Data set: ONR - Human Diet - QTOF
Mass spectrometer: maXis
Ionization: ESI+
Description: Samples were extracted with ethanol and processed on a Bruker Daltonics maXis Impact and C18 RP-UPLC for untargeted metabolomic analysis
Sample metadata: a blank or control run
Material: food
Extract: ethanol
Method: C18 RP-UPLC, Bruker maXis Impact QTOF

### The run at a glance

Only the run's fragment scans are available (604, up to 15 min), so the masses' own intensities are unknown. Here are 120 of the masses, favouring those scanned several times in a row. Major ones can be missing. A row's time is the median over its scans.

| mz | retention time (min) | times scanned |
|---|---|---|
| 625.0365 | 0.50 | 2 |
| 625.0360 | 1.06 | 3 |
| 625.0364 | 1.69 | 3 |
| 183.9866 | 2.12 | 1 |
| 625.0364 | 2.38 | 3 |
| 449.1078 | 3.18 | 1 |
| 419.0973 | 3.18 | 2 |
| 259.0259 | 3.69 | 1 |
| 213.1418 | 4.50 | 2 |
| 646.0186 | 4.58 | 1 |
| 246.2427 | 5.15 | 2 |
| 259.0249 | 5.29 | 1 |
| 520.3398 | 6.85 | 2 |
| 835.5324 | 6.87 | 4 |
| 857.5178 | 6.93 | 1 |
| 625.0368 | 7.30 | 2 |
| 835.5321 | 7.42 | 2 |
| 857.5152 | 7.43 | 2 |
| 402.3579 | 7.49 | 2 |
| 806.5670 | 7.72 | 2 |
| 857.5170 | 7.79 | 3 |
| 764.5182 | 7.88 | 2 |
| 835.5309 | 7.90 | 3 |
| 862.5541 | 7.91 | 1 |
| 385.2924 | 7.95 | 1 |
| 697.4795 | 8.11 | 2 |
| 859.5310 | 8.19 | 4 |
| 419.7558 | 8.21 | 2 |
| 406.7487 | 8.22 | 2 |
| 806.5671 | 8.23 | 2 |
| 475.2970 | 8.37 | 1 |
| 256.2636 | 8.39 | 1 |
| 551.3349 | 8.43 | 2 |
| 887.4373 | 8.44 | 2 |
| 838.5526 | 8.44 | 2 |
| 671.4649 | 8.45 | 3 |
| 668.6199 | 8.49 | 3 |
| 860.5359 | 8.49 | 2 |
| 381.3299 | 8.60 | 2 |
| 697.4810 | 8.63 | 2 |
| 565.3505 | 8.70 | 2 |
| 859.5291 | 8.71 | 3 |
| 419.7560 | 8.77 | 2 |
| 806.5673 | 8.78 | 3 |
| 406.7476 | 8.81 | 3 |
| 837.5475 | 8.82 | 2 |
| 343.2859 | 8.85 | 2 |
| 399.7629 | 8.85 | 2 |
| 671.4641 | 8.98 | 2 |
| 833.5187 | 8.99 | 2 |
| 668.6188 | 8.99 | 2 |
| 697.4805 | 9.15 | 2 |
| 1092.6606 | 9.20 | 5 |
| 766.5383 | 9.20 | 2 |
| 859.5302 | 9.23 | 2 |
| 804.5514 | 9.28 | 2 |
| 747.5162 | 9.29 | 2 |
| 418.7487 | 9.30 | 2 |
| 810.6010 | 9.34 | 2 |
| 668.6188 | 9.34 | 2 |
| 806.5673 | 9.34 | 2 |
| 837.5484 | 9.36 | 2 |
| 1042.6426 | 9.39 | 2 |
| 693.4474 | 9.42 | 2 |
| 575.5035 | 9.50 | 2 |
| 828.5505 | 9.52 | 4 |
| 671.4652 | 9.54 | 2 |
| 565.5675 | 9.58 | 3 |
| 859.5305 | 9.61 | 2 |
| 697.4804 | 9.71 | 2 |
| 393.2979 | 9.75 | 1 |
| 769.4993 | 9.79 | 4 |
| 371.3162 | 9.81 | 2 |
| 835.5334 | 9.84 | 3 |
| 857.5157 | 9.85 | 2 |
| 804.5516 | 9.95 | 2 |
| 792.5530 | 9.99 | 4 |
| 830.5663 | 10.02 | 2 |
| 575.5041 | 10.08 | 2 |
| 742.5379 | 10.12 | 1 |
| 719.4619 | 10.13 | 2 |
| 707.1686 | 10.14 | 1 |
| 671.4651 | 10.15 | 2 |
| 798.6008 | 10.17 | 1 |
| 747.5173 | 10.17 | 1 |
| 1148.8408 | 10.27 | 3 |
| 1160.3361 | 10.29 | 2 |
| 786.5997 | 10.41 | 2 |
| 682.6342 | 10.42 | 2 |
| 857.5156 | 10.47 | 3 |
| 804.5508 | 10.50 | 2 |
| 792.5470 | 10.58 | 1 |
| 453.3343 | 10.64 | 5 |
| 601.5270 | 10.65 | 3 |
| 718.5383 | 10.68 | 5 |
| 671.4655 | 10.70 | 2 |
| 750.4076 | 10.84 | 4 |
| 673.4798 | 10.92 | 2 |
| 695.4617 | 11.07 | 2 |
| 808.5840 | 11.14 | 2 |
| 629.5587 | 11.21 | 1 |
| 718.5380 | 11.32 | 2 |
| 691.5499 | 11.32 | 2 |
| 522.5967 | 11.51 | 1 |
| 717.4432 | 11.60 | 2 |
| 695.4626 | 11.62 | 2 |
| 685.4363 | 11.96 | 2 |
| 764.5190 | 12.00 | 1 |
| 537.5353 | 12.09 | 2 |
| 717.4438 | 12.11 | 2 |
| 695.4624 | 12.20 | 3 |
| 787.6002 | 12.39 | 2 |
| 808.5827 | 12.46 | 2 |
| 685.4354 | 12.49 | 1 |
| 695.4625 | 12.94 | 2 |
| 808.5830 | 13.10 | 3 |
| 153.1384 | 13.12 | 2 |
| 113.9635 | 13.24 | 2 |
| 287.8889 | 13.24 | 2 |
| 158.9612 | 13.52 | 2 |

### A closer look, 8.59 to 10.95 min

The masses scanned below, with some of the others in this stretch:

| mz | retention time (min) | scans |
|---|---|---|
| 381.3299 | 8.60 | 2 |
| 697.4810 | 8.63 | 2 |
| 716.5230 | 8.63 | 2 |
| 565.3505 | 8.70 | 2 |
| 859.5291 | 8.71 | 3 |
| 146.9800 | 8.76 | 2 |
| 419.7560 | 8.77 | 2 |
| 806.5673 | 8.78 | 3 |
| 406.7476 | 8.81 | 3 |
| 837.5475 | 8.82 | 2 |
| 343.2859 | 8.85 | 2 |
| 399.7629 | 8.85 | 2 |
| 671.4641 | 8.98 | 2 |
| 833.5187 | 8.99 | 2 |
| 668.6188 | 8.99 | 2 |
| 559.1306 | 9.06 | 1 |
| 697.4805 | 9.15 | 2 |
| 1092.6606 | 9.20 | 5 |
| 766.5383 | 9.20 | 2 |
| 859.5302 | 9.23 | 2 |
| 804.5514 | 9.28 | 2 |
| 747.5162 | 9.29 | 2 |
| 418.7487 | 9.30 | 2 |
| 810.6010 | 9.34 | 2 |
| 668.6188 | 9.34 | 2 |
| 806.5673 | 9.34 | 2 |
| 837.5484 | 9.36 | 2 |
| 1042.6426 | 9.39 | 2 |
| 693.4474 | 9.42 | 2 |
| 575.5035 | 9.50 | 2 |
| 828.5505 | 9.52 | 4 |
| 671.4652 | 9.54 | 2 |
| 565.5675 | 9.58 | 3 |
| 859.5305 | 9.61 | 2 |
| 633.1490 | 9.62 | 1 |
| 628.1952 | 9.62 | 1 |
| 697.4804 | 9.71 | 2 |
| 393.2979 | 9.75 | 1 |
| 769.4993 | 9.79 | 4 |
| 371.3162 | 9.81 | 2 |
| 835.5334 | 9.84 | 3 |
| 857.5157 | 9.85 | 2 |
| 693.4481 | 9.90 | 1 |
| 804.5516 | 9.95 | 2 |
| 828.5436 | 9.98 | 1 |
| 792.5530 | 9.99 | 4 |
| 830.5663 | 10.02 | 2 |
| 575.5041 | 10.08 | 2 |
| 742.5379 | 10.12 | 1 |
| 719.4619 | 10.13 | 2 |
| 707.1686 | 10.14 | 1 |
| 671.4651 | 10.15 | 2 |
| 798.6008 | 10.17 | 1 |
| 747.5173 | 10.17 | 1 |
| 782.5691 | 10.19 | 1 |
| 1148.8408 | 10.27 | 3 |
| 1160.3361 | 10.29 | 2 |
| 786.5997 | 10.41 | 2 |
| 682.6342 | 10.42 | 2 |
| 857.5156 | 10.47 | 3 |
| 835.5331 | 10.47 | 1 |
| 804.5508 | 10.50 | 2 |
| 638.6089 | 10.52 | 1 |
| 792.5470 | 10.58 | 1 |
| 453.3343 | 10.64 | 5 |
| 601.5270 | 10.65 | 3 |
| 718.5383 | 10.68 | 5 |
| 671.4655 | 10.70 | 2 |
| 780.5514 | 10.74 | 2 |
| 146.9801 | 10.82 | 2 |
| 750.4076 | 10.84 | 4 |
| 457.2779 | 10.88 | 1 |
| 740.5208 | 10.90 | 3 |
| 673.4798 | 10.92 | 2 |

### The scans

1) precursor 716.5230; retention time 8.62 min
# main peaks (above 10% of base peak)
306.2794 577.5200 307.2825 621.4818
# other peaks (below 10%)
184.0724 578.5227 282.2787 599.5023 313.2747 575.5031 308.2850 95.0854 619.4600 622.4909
[M+H]+ of C39H74NO8P; a weak lead is LNAPE 16:0/N-18:2, CCCCCC=CCC=CCCCCCCCC(=O)NCCOP(=O)(O)OCC(O)COC(=O)CCCCCCCCCCCCCCC or something close to it. Confidence 0.67.
Peaks: m/z 577.5200 C37H69O4+ | m/z 575.5031 C37H67O4+ | m/z 313.2747 C19H37O3+ | m/z 306.2794 C20H36NO+ | m/z 282.2787 C18H36NO+ | m/z 184.0724 C5H15NO4P+

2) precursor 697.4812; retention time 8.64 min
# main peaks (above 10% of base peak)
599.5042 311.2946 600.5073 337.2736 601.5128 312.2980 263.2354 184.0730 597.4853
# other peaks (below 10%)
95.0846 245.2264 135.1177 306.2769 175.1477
C39H70O8P+; most likely C39H69O8P as [M+H]+. No structure assigned. Confidence 0.93.
Peaks: m/z 599.5042 C39H67O4+ | m/z 337.2736 C21H37O3+ | m/z 311.2946 C20H39O2+ | m/z 245.2264 C18H29+ | m/z 175.1477 C13H19+ | m/z 135.1177 C10H15+ | m/z 95.0846 C7H11+

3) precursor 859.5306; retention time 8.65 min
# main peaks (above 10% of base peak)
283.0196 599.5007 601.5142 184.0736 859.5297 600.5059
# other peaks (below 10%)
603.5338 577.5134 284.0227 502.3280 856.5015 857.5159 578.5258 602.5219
Likely the lipid PI 34:1 (C43H81O13P, [M+Na]+). A better scan would help confirm this. Confidence 0.88.
Peaks: m/z 859.5297 C43H81NaO13P+ (precursor) | m/z 599.5007 C37H68NaO4+ | m/z 283.0196 C6H13NaO9P+

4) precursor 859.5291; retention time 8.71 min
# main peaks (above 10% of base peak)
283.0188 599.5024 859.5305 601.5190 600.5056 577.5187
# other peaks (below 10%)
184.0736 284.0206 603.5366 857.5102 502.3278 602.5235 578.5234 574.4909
Composition C45H80O13P+; not identified further. A better scan would help confirm this.

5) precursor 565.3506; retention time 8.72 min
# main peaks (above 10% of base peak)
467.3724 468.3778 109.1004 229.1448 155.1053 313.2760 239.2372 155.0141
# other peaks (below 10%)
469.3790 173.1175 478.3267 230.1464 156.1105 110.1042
A weak lead: PA 25:1;O, C28H53O9P, [M+H]+. Another ion of the same compound would help confirm this. Confidence 0.64.
Peaks: m/z 467.3724 C28H51O5+ | m/z 239.2372 C16H31O+ | m/z 173.1175 C9H17O3+ | m/z 109.1004 C8H13+

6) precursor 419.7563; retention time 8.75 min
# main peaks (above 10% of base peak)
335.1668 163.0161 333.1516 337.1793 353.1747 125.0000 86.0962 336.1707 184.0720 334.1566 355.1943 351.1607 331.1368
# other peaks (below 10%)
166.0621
No formula scored well. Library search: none.

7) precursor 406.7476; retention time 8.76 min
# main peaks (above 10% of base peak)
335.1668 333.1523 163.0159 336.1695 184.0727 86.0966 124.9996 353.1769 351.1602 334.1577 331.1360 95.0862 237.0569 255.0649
No formula scored well. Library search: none.

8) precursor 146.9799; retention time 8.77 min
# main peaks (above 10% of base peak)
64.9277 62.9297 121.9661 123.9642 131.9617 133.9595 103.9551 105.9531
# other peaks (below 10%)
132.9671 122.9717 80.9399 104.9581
Likely inorganic or metal-containing ion. Confidence 0.80.

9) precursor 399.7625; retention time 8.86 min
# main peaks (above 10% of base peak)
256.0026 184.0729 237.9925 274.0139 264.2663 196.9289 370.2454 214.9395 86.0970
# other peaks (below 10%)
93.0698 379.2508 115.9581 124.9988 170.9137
No formula scored well. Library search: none.

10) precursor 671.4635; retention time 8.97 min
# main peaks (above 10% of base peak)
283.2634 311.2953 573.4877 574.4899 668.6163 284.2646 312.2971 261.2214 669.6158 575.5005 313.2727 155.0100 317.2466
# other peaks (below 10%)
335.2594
Lipid PA 34:3 (C37H67O8P, [M+H]+); chains and positions are not fixed. Confidence 0.95.
Peaks: m/z 573.4877 C37H65O4+ | m/z 335.2594 C21H35O3+ | m/z 317.2466 C21H33O2+ | m/z 313.2727 C19H37O3+ | m/z 311.2953 C20H39O2+ | m/z 283.2634 C18H35O2+ | m/z 261.2214 C18H29O+ | m/z 155.0100 C3H8O5P+

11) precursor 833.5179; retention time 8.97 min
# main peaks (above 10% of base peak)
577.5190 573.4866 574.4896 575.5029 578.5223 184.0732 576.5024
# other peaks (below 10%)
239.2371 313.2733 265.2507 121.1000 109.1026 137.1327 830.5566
C43H78O13P+; most likely C43H77O13P as [M+H]+. No structure assigned. Confidence 0.89.
Peaks: m/z 577.5190 C37H69O4+ | m/z 575.5029 C37H67O4+ | m/z 573.4866 C37H65O4+ | m/z 313.2733 C19H37O3+ | m/z 239.2371 C16H31O+

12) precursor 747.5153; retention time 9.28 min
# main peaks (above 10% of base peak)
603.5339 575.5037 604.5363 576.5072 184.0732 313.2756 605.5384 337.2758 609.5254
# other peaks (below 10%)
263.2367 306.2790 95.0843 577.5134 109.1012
C40H76O10P+; most likely C40H75O10P as [M+H]+. No structure assigned. Confidence 0.95.
Peaks: m/z 603.5339 C39H71O4+ | m/z 575.5037 C37H67O4+ | m/z 263.2367 C18H31O+ | m/z 109.1012 C8H13+

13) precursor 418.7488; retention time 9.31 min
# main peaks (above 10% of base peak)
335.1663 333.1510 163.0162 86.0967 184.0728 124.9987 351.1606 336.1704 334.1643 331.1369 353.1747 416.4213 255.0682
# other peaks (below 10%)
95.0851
No formula scored well. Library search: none.

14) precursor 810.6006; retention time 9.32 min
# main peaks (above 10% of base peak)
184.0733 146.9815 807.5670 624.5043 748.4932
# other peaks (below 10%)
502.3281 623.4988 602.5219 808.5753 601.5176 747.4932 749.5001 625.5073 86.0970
Lipid PC 38:4 (C46H84NO8P, [M+H]+); chains and positions are not fixed. Confidence 0.97.
Peaks: m/z 623.4988 C34H72O7P+ | m/z 601.5176 C39H69O4+ | m/z 502.3281 C26H49NO6P+ | m/z 184.0733 C5H15NO4P+ | m/z 86.0970 C5H12N+

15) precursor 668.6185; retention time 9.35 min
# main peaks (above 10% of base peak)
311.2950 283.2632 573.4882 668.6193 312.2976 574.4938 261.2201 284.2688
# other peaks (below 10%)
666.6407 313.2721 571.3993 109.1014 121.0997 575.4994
Best ion formula, uncertain: C41H82NO5+.
Peaks: m/z 668.6193 C41H82NO5+ (precursor) | m/z 311.2950 C20H39O2+ | m/z 283.2632 C18H35O2+ | m/z 109.1014 C8H13+

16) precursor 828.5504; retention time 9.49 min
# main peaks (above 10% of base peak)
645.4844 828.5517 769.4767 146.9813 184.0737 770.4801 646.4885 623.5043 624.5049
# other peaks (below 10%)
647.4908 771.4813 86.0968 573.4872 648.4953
Composition C46H80NNaO8P+; not identified further. Confidence 0.98.
Peaks: m/z 828.5517 C46H80NNaO8P+ (precursor) | m/z 769.4767 C43H71NaO8P+ | m/z 623.5043 C41H67O4+ | m/z 146.9813 C2H5NaO4P+ | m/z 86.0968 C5H12N+

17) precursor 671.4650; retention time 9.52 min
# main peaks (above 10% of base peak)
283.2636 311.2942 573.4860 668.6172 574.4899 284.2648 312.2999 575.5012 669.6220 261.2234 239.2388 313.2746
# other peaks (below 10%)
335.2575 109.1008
Lipid PA 34:3 (C37H67O8P, [M+H]+); chains and positions are not fixed. Confidence 0.95.
Peaks: m/z 575.5012 C37H67O4+ | m/z 573.4860 C37H65O4+ | m/z 335.2575 C21H35O3+ | m/z 313.2746 C19H37O3+ | m/z 311.2942 C20H39O2+ | m/z 283.2636 C18H35O2+ | m/z 109.1008 C8H13+

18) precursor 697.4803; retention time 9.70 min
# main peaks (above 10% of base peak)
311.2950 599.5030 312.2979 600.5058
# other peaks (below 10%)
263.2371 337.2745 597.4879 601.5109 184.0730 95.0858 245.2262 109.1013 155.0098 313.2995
C39H70O8P+; most likely C39H69O8P as [M+H]+. No structure assigned. Confidence 0.96.
Peaks: m/z 599.5030 C39H67O4+ | m/z 597.4879 C39H65O4+ | m/z 337.2745 C21H37O3+ | m/z 311.2950 C20H39O2+ | m/z 263.2371 C18H31O+

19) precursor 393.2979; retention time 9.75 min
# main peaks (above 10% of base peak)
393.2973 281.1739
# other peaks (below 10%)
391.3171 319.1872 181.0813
Composition C22H42NaO4+; not identified further. A better scan would help confirm this.

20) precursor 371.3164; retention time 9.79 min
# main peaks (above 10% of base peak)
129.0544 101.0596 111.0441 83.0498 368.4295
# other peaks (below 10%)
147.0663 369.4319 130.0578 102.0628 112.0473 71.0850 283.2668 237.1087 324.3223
C22H42O4, seen as [M+H]+. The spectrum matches Di(2-ethylhexyl) adipate, CCCCC(CC)COC(=O)CCCCC(=O)OCC(CC)CCCC (MSI level 2).
Peaks: m/z 147.0663 C6H11O4+ | m/z 129.0544 C6H9O3+ | m/z 111.0441 C6H7O2+ | m/z 101.0596 C5H9O2+ | m/z 83.0498 C5H7O+ | m/z 71.0850 C5H11+

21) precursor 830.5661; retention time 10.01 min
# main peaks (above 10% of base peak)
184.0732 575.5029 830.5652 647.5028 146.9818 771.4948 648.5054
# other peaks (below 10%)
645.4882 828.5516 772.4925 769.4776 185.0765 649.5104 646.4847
Composition C46H82NNaO8P+; not identified further. Confidence 0.94. Likely class: Glycerophospholipids.
Peaks: m/z 830.5652 C46H82NNaO8P+ (precursor) | m/z 772.4925 C42H72NNaO8P+ | m/z 771.4948 C43H73NaO8P+ | m/z 146.9818 C2H5NaO4P+

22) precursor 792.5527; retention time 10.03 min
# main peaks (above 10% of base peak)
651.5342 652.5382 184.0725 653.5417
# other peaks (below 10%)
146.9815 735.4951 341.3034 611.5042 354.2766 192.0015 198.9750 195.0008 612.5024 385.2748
Composition C45H79NO8P+; not identified further. Confidence 1.00.
Peaks: m/z 735.4951 C42H72O8P+ | m/z 651.5342 C43H71O4+ | m/z 611.5042 C40H67O4+ | m/z 354.2766 C17H41NO4P+ | m/z 184.0725 C5H15NO4P+

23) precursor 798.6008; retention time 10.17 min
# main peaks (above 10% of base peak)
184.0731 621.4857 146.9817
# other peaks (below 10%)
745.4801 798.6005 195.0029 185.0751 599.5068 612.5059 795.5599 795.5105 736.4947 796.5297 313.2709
Composition C45H85NO8P+; not identified further. A better scan would help confirm this. Confidence 0.94.
Peaks: m/z 798.6005 C45H85NO8P+ (precursor) | m/z 621.4857 C34H70O7P+ | m/z 184.0731 C5H15NO4P+

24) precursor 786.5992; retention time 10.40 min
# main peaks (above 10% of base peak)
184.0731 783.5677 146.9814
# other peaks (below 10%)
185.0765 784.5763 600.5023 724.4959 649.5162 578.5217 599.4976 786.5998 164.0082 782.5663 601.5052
Best ion formula, uncertain: C44H85NO8P+. A better scan would help confirm this. Confidence 0.76.
Peaks: m/z 786.5998 C44H85NO8P+ (precursor) | m/z 184.0731 C5H15NO4P+

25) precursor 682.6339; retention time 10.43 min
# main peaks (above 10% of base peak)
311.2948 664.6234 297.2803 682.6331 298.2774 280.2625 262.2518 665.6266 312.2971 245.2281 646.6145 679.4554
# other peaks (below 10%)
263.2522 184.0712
C42H84NO5+; most likely C42H83NO5 as [M+H]+. No structure assigned. Confidence 0.91.
Peaks: m/z 682.6331 C42H84NO5+ (precursor) | m/z 664.6234 C42H82NO4+ | m/z 646.6145 C42H80NO3+ | m/z 311.2948 C20H39O2+ | m/z 280.2625 C18H34NO+

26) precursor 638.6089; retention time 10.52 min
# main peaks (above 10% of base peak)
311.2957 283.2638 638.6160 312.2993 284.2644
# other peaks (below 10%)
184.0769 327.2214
Best ion formula, uncertain: C40H80NO4+. Confidence 0.85.
Peaks: m/z 638.6160 C40H80NO4+ (precursor) | m/z 311.2957 C20H39O2+ | m/z 283.2638 C18H35O2+

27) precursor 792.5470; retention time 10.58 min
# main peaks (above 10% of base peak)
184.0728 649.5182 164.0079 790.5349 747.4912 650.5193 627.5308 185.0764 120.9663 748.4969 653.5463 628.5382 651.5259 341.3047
Precursor loses C2H7N to 747.4912, C2H8NO4P to 651.5259. No formula scored well. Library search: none.

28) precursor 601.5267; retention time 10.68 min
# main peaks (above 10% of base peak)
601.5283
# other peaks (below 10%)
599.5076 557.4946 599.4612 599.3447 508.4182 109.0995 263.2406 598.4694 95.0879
Likely inorganic or metal-containing ion. A better scan would help confirm this. Confidence 0.77.

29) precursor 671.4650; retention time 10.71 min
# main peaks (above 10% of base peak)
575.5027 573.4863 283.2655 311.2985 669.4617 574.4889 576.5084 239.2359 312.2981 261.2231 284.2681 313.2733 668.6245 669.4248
Composition C37H68O8P+; not identified further. A better scan would help confirm this.

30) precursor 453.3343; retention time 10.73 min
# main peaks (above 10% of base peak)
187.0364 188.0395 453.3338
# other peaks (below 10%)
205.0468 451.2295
Best ion formula, uncertain: C28H46NaO3+. Confidence 0.58.
Possible structures for C28H46O3 [M+Na]+ (probability): Cc1c(O)cc2c(c1C=O)OC(C)(CCCC(C)CCCC(C)CCCC(C)C)CC2: 11% | Cc1cc(O)c(C=O)c2c1OC(C)(CCCC(C)CCCC(C)CCCC(C)C)CC2: 10% | CC(=O)c1c(O)ccc2c1OC(C)(CCCC(C)CCCC(C)CCCC(C)C)CC2: 6% | CC(=O)c1cc2c(cc1O)OC(C)(CCCC(C)CCCC(C)CCCC(C)C)CC2: 4% | something else: 69%
Peaks: m/z 453.3338 C28H46NaO3+ (precursor) | m/z 187.0364 C9H8NaO3+

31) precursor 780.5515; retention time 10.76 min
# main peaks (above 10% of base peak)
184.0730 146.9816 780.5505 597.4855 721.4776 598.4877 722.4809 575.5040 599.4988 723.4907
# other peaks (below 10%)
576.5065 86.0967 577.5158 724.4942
Best ion formula, uncertain: C42H80NNaO8P+. Confidence 0.62. Likely class: Glycerophospholipids.
Peaks: m/z 780.5505 C42H80NNaO8P+ (precursor) | m/z 721.4776 C39H71NaO8P+ | m/z 599.4988 C37H68NaO4+ | m/z 577.5158 C35H70NaO4+ | m/z 575.5040 C37H67O4+ | m/z 146.9816 C2H5NaO4P+ | m/z 86.0967 C5H12N+

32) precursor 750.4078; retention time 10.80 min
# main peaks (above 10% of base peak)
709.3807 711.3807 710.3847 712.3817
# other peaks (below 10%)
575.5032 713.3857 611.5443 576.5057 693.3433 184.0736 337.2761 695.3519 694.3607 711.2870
Candidate ion formulas, none certain: C39H60NO13+, score 0.19. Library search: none.

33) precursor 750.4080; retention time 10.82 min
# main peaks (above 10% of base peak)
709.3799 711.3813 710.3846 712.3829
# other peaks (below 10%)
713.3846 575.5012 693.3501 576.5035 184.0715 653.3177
Candidate ion formulas, none certain: C39H60NO13+, score 0.12. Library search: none.

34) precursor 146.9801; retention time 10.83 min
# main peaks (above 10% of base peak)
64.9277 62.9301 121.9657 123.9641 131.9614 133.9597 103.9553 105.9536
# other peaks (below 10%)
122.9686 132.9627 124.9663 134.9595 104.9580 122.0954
Likely inorganic or metal-containing ion. Confidence 0.80.

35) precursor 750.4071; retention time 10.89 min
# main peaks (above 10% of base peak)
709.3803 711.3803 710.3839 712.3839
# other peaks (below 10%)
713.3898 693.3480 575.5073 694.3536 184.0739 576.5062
Candidate ion formulas, none certain: C37H61NNaO13+, score 0.09. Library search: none.

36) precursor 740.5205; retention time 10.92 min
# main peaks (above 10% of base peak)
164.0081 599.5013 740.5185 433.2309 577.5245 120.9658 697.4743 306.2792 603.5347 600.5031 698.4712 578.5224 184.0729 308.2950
Best ion formula, uncertain: C39H76NNaO8P+. Confidence 0.81.
Peaks: m/z 740.5185 C39H76NNaO8P+ (precursor) | m/z 698.4712 C36H70NNaO8P+ | m/z 599.5013 C37H68NaO4+ | m/z 308.2950 C20H38NO+ | m/z 306.2792 C20H36NO+ | m/z 164.0081 C2H8NNaO4P+

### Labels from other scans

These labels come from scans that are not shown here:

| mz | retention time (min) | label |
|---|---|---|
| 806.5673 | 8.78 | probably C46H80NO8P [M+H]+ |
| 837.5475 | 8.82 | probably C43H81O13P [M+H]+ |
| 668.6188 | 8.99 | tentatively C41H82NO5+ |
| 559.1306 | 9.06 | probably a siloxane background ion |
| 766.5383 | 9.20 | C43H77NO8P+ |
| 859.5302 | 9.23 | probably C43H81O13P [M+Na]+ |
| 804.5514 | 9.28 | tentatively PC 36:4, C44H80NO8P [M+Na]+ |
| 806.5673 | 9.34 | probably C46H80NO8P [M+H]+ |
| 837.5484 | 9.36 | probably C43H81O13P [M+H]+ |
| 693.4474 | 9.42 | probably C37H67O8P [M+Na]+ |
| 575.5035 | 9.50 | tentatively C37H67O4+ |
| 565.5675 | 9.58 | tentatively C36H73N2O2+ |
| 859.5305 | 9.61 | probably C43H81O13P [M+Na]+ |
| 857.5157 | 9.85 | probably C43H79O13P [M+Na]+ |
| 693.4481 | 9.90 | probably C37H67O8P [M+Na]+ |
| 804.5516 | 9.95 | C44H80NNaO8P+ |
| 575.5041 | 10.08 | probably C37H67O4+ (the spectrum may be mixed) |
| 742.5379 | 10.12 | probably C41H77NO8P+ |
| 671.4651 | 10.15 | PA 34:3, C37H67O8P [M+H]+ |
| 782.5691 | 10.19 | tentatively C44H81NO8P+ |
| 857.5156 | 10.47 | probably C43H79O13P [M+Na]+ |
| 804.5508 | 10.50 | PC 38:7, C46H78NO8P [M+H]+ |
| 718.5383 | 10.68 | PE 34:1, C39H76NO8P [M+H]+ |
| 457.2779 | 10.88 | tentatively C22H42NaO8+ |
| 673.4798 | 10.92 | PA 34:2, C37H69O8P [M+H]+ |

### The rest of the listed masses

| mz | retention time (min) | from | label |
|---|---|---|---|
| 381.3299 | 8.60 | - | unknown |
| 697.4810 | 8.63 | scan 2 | probably C39H69O8P [M+H]+ |
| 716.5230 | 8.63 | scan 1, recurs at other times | tentatively LNAPE 16:0/N-18:2 or an isomer, C39H74NO8P [M+H]+ (perhaps background, or a peak's tail) |
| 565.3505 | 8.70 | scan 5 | tentatively PA 25:1;O, C28H53O9P [M+H]+ |
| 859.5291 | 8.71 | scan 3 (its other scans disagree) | likely PI 34:1, C43H81O13P [M+Na]+ |
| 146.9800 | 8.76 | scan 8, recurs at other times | probably an inorganic or metal-containing ion (perhaps background, or a peak's tail) |
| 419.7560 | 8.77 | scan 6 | unknown |
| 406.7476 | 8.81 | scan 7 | unknown |
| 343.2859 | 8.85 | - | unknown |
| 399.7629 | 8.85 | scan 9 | unknown |
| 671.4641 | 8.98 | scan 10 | PA 34:3, C37H67O8P [M+H]+ |
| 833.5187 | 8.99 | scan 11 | probably C43H77O13P [M+H]+ |
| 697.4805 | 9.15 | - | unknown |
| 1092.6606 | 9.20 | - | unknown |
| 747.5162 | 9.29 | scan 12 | probably C40H75O10P [M+H]+ |
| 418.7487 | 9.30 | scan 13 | unknown |
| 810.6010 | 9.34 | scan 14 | PC 38:4, C46H84NO8P [M+H]+ |
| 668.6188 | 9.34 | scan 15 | tentatively C41H82NO5+ |
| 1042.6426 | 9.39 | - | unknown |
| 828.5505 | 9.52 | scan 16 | C46H80NNaO8P+ |
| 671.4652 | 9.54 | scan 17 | PA 34:3, C37H67O8P [M+H]+ |
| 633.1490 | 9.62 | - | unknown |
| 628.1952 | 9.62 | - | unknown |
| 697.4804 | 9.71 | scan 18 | probably C39H69O8P [M+H]+ |
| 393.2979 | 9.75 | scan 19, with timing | probably [M+Na]+ of the molecule that gives 371.3162 (putatively Di(2-ethylhexyl) adipate), usually a lab contaminant |
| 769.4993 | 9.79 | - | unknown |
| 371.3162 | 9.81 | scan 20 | putatively Di(2-ethylhexyl) adipate, C22H42O4 [M+H]+, usually a lab contaminant |
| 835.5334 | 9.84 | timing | probably [M+H]+ of the molecule that gives 857.5157 (C43H79O13P) |
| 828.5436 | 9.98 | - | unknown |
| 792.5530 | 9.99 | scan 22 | C45H79NO8P+ |
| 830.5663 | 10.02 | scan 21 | C46H82NNaO8P+ |
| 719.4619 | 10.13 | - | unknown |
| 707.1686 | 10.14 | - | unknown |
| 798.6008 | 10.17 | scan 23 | probably C45H85NO8P+ |
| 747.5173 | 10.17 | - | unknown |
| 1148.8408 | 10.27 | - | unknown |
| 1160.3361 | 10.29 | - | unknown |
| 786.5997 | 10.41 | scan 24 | tentatively C44H85NO8P+ |
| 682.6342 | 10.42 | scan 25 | probably C42H83NO5 [M+H]+ |
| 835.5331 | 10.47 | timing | probably [M+H]+ of the molecule that gives 857.5156 (C43H79O13P) |
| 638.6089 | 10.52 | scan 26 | tentatively C40H80NO4+ |
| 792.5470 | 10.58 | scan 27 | unknown |
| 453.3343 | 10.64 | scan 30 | tentatively C28H46NaO3+ |
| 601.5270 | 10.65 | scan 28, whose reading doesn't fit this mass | unknown |
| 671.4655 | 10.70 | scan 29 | probably C37H68O8P+ |
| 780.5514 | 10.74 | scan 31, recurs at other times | tentatively C42H80NNaO8P+ (perhaps background, or a peak's tail) |
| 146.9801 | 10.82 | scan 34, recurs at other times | probably an inorganic or metal-containing ion (perhaps background, or a peak's tail) |
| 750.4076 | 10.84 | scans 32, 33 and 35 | unknown |
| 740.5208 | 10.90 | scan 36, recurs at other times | tentatively C39H76NNaO8P+ (perhaps background, or a peak's tail) |

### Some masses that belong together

- At 9.81 min, 2 masses probably come from one molecule, putatively Di(2-ethylhexyl) adipate (C22H42O4), usually a lab contaminant: 371.3162 [M+H]+ and 393.2979 [M+Na]+.
- At 9.85 min, 2 masses probably come from one molecule, C43H79O13P: 857.5157 [M+Na]+ and 835.5334 [M+H]+.
- At 10.47 min, 2 masses probably come from one molecule, C43H79O13P: 857.5156 [M+Na]+ and 835.5331 [M+H]+.